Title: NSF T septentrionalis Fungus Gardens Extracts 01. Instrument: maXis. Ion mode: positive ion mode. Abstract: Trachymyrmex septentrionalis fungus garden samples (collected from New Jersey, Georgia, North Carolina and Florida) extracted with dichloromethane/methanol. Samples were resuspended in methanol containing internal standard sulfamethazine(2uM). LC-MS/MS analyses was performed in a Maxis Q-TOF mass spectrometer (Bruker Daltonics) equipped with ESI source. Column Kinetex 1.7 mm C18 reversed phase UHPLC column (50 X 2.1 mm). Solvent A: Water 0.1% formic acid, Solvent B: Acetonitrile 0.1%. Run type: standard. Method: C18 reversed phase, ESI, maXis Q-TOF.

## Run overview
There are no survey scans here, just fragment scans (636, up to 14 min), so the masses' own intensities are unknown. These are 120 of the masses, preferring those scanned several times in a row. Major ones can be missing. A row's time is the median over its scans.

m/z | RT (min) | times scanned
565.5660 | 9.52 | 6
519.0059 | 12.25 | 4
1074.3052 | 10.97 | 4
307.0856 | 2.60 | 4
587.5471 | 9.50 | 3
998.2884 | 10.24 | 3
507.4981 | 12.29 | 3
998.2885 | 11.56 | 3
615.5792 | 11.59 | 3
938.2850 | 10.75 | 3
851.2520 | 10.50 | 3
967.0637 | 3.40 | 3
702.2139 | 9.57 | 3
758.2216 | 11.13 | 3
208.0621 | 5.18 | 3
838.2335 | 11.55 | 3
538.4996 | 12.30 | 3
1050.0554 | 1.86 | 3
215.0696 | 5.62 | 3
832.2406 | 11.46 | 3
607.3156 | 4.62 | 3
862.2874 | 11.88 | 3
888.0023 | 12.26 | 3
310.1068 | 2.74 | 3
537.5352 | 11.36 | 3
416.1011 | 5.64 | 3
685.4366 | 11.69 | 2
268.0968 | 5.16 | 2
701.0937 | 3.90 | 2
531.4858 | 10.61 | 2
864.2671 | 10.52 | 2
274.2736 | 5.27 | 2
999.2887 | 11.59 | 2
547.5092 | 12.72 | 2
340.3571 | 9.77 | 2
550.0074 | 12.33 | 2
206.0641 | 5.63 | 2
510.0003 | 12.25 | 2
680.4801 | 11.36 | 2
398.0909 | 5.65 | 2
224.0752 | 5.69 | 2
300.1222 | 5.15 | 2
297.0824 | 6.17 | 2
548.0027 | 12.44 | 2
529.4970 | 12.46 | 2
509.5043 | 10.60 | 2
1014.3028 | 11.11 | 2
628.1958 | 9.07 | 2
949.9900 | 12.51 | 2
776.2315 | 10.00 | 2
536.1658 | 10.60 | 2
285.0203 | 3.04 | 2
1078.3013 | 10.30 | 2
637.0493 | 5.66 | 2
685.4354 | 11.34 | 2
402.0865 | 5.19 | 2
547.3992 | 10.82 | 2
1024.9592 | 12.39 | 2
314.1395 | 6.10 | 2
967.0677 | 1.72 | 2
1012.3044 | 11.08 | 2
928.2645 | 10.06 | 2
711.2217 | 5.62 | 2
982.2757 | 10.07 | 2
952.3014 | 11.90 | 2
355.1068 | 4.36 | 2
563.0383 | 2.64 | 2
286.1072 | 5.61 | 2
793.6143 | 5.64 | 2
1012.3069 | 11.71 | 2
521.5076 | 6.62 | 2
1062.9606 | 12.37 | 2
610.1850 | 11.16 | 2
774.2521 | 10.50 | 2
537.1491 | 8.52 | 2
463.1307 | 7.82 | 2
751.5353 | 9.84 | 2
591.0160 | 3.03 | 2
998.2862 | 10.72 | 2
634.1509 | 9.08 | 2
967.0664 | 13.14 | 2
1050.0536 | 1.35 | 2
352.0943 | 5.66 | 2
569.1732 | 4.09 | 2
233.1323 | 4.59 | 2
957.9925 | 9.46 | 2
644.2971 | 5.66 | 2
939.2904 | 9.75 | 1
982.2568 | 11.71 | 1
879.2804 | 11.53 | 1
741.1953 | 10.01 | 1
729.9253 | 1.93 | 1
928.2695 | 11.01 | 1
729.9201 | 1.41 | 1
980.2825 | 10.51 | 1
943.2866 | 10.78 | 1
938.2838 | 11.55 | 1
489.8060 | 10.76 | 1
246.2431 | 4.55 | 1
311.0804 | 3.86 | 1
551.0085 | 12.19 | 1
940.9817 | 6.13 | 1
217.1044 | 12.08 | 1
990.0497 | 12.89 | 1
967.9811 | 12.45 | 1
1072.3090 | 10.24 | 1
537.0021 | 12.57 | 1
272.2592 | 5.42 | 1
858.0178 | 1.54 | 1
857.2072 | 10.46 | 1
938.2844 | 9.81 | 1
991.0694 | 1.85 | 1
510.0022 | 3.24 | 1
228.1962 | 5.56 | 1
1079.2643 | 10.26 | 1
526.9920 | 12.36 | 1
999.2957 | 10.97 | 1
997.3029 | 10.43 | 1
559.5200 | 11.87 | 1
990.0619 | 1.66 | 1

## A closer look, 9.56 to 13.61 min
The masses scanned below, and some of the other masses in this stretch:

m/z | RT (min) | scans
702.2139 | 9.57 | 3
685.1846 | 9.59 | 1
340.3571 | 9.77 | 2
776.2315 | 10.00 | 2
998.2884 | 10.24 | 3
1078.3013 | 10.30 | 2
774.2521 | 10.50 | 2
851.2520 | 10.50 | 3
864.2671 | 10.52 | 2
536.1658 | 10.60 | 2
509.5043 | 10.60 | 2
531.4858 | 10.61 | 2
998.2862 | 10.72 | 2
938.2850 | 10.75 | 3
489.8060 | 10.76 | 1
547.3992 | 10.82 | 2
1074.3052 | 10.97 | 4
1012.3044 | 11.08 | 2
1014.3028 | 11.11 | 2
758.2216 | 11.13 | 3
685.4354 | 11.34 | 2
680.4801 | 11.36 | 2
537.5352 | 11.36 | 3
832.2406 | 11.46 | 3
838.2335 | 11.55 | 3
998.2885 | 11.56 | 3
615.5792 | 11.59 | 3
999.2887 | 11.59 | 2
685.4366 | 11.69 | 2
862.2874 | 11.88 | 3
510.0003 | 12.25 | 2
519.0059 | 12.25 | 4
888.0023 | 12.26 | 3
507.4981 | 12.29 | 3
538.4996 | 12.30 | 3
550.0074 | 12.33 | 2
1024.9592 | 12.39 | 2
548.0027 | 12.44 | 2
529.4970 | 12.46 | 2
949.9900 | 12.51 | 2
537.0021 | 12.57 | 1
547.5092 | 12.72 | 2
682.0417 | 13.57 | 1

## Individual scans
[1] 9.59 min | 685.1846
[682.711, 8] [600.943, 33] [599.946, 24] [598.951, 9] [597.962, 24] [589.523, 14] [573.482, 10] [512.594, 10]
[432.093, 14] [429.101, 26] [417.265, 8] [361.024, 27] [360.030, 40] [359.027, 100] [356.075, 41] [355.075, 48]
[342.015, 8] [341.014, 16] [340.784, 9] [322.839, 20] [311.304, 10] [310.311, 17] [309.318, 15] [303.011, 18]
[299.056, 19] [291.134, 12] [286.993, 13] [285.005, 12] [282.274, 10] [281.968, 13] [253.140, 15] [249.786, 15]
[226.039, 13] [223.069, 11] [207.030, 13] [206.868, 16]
Likely siloxane background ion. This scan alone may not settle the call.

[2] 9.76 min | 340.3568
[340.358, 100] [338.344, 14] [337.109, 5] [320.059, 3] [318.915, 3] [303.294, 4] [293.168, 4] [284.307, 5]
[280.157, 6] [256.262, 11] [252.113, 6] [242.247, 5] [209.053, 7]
Ion formula C22H46NO+; adduct and structure open. This scan alone may not settle the call.

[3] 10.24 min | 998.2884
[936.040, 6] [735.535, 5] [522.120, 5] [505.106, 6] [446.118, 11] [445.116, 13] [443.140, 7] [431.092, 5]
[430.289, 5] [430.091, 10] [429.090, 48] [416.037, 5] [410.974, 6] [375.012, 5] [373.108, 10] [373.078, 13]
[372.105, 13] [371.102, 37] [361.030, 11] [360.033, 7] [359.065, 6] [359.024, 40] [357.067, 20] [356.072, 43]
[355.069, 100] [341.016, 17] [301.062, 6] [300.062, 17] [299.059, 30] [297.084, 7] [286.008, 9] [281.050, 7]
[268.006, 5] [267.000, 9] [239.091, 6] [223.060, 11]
Likely siloxane background ion.

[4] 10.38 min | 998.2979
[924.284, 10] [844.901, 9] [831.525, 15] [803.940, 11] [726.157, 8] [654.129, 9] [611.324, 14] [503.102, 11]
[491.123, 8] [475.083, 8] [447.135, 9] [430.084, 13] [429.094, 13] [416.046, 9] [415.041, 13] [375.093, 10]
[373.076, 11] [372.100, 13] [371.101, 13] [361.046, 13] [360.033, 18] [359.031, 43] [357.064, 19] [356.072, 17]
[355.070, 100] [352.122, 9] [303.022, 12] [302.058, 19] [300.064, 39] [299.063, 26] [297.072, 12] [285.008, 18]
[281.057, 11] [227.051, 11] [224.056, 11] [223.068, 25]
Likely siloxane background ion. This scan alone may not settle the call.

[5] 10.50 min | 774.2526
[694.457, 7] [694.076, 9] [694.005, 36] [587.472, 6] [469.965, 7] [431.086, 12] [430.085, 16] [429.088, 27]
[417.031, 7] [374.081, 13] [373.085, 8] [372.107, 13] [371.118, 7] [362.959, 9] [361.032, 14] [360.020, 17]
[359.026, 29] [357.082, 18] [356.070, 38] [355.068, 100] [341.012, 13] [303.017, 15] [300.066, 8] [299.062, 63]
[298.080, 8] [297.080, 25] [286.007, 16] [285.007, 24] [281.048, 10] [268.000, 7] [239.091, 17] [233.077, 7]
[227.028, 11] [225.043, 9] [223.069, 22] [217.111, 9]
Likely siloxane background ion.

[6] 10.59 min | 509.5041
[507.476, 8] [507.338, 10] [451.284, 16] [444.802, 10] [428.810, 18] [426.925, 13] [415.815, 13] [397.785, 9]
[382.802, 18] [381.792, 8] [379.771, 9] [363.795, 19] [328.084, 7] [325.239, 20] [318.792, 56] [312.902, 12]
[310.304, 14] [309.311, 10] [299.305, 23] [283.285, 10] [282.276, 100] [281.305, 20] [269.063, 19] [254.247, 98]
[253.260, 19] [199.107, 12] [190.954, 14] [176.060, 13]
Ion formula probably C32H65N2O2+. This scan alone may not settle the call. Much of the strong signal is not assigned to this ion.

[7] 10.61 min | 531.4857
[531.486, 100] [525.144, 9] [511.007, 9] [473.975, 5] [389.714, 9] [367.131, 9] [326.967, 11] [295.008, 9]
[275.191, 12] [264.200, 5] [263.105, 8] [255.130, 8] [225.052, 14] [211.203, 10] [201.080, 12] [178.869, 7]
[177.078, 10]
Ion formula probably C32H64N2NaO2+. Another ion of the same compound would help confirm this.

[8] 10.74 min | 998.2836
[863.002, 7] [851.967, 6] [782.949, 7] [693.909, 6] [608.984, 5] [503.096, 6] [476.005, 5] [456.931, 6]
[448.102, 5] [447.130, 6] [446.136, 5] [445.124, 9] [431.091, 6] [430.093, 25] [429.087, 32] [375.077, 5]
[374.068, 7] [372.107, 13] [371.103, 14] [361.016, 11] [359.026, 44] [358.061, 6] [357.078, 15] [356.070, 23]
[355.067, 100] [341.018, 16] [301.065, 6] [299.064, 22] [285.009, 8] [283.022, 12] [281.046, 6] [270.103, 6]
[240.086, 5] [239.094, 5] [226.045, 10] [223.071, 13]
Likely siloxane background ion. This scan alone may not settle the call.

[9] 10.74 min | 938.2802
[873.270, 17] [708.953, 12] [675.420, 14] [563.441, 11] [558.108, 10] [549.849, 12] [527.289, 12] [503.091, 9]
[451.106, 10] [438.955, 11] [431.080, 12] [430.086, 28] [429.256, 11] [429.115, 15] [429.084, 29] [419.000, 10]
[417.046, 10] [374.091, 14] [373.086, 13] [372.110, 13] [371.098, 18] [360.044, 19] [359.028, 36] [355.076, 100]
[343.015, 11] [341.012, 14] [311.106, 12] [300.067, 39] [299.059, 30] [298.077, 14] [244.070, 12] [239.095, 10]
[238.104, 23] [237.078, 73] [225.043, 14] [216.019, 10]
Likely siloxane background ion. This scan alone may not settle the call.

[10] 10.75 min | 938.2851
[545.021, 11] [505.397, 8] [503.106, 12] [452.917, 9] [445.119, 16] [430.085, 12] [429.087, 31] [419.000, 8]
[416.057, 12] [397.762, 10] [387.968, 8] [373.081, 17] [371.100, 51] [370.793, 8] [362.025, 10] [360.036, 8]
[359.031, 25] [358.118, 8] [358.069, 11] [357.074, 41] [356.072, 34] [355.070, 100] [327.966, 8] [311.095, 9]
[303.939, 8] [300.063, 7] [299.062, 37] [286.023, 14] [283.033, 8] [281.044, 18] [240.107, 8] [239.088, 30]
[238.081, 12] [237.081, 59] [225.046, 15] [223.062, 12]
Likely siloxane background ion.

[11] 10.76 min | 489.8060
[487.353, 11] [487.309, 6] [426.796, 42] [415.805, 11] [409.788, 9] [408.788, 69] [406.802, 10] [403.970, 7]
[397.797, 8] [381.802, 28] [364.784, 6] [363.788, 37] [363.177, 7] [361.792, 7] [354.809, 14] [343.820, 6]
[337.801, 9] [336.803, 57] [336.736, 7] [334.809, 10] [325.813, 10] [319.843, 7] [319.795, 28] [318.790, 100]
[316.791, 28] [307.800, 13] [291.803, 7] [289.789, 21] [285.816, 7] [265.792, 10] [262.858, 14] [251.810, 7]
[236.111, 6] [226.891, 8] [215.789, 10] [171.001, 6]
Likely inorganic or metal-containing ion.

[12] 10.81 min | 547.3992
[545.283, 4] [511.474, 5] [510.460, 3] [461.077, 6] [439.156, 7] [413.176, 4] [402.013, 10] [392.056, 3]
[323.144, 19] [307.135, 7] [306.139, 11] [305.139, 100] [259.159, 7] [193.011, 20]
C33H55O6+; most likely C33H54O6 as [M+H]+. No structure assigned. This scan alone may not settle the call.
Chance of each structure for C33H54O6 [M+H]+: Tris(2-ethylhexyl)trimellitate, CCCCC(CC)COC(=O)c1ccc(C(=O)OCC(CC)CCCC)c(C(=O)OCC(CC)CCCC)c1 0.39; trioctyl benzene-1,2,4-tricarboxylate, CCCCCCCCOC(=O)c1ccc(C(=O)OCCCCCCCC)c(C(=O)OCCCCCCCC)c1 0.28; trioctan-2-yl benzene-1,2,4-tricarboxylate, CCCCCCC(C)OC(=O)c1ccc(C(=O)OC(C)CCCCCC)c(C(=O)OC(C)CCCCCC)c1 0.03; other 0.30

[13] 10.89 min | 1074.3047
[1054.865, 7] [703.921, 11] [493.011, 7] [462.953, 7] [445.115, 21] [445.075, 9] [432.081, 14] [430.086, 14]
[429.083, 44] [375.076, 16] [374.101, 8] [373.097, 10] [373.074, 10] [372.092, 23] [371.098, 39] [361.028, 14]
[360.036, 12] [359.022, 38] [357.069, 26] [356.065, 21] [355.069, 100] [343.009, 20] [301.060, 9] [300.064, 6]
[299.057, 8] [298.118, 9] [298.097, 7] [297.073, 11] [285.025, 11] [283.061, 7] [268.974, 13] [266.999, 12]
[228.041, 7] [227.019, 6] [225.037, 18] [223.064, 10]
Likely siloxane background ion. This scan alone may not settle the call.

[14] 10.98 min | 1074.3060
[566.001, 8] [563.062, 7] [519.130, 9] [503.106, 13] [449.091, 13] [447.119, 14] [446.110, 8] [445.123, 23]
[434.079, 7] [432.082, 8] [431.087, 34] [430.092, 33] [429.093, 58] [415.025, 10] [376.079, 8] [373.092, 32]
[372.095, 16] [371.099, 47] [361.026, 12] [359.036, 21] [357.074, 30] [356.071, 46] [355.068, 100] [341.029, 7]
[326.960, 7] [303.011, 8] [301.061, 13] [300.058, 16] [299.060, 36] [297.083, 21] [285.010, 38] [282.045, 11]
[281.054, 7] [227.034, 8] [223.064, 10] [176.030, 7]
Likely siloxane background ion.

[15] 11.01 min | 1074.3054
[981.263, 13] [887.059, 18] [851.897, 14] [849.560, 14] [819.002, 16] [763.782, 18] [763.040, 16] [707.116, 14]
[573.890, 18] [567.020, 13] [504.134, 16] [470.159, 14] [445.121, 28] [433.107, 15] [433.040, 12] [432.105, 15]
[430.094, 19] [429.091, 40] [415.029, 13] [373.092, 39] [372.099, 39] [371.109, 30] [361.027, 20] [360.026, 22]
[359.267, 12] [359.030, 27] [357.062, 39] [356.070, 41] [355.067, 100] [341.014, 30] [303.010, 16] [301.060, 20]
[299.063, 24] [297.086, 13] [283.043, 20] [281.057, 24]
Likely siloxane background ion. This scan alone may not settle the call.

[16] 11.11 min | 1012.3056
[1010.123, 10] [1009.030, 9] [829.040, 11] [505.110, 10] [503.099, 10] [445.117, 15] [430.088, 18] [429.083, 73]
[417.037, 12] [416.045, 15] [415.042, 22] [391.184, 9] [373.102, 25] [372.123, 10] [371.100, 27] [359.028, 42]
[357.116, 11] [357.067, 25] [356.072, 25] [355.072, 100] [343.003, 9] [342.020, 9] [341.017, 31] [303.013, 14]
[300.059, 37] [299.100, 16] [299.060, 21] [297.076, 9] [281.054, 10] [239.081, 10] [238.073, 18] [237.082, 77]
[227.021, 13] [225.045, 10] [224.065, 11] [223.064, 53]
Likely siloxane background ion. This scan alone may not settle the call.

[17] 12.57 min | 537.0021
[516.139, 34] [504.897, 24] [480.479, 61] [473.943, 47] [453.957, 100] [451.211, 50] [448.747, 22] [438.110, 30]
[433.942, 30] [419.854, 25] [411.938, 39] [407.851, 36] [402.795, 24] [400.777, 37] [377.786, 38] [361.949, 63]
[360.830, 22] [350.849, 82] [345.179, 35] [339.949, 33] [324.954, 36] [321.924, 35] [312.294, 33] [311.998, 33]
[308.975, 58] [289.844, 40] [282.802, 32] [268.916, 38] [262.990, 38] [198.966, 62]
Likely inorganic or metal-containing ion.

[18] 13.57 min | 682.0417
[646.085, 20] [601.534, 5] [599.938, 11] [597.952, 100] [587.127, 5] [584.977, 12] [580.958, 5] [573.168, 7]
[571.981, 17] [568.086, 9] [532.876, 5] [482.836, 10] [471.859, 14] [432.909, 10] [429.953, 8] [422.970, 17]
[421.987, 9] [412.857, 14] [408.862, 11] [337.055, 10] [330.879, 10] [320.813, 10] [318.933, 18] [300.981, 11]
Likely inorganic or metal-containing ion.

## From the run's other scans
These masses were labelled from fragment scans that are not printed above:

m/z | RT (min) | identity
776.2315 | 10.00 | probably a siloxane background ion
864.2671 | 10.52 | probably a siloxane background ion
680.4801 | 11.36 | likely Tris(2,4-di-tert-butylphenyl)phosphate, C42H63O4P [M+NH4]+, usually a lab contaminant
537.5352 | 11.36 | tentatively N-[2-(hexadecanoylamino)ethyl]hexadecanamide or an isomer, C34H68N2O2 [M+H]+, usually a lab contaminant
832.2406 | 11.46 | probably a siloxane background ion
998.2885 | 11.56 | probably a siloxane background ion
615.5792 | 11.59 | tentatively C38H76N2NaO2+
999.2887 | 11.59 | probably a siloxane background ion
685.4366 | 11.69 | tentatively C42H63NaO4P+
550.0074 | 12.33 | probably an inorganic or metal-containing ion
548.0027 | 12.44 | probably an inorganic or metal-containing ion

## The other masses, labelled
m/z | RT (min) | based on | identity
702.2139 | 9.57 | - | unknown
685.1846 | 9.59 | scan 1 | probably a siloxane background ion
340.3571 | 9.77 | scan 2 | probably C22H46NO+
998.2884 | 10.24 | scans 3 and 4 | probably a siloxane background ion
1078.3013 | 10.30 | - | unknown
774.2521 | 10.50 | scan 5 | probably a siloxane background ion
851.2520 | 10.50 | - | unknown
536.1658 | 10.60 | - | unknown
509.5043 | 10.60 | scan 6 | tentatively C32H65N2O2+ (the spectrum may be mixed)
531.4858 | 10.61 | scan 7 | tentatively C32H64N2NaO2+
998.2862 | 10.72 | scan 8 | probably a siloxane background ion
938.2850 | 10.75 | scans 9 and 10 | probably a siloxane background ion
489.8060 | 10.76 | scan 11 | probably an inorganic or metal-containing ion
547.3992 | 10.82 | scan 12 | probably C33H54O6 [M+H]+
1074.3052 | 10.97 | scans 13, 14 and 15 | probably a siloxane background ion
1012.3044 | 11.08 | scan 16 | probably a siloxane background ion
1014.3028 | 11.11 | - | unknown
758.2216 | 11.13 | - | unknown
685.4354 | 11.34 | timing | probably [M+Na]+ of the molecule that gives 680.4801 (likely Tris(2,4-di-tert-butylphenyl)phosphate), usually a lab contaminant
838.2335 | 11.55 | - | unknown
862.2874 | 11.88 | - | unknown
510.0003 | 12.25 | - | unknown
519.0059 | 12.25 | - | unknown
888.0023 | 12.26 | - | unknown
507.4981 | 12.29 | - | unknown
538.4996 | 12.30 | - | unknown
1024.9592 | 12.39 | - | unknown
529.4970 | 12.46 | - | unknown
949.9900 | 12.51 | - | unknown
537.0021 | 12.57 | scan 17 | probably an inorganic or metal-containing ion
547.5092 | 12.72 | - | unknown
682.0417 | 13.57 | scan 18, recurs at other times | probably an inorganic or metal-containing ion (perhaps background, or a peak's tail)

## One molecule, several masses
- At 11.36 min, 2 masses probably come from one molecule, likely Tris(2,4-di-tert-butylphenyl)phosphate (C42H63O4P), usually a lab contaminant: 680.4801 [M+NH4]+ and 685.4354 [M+Na]+.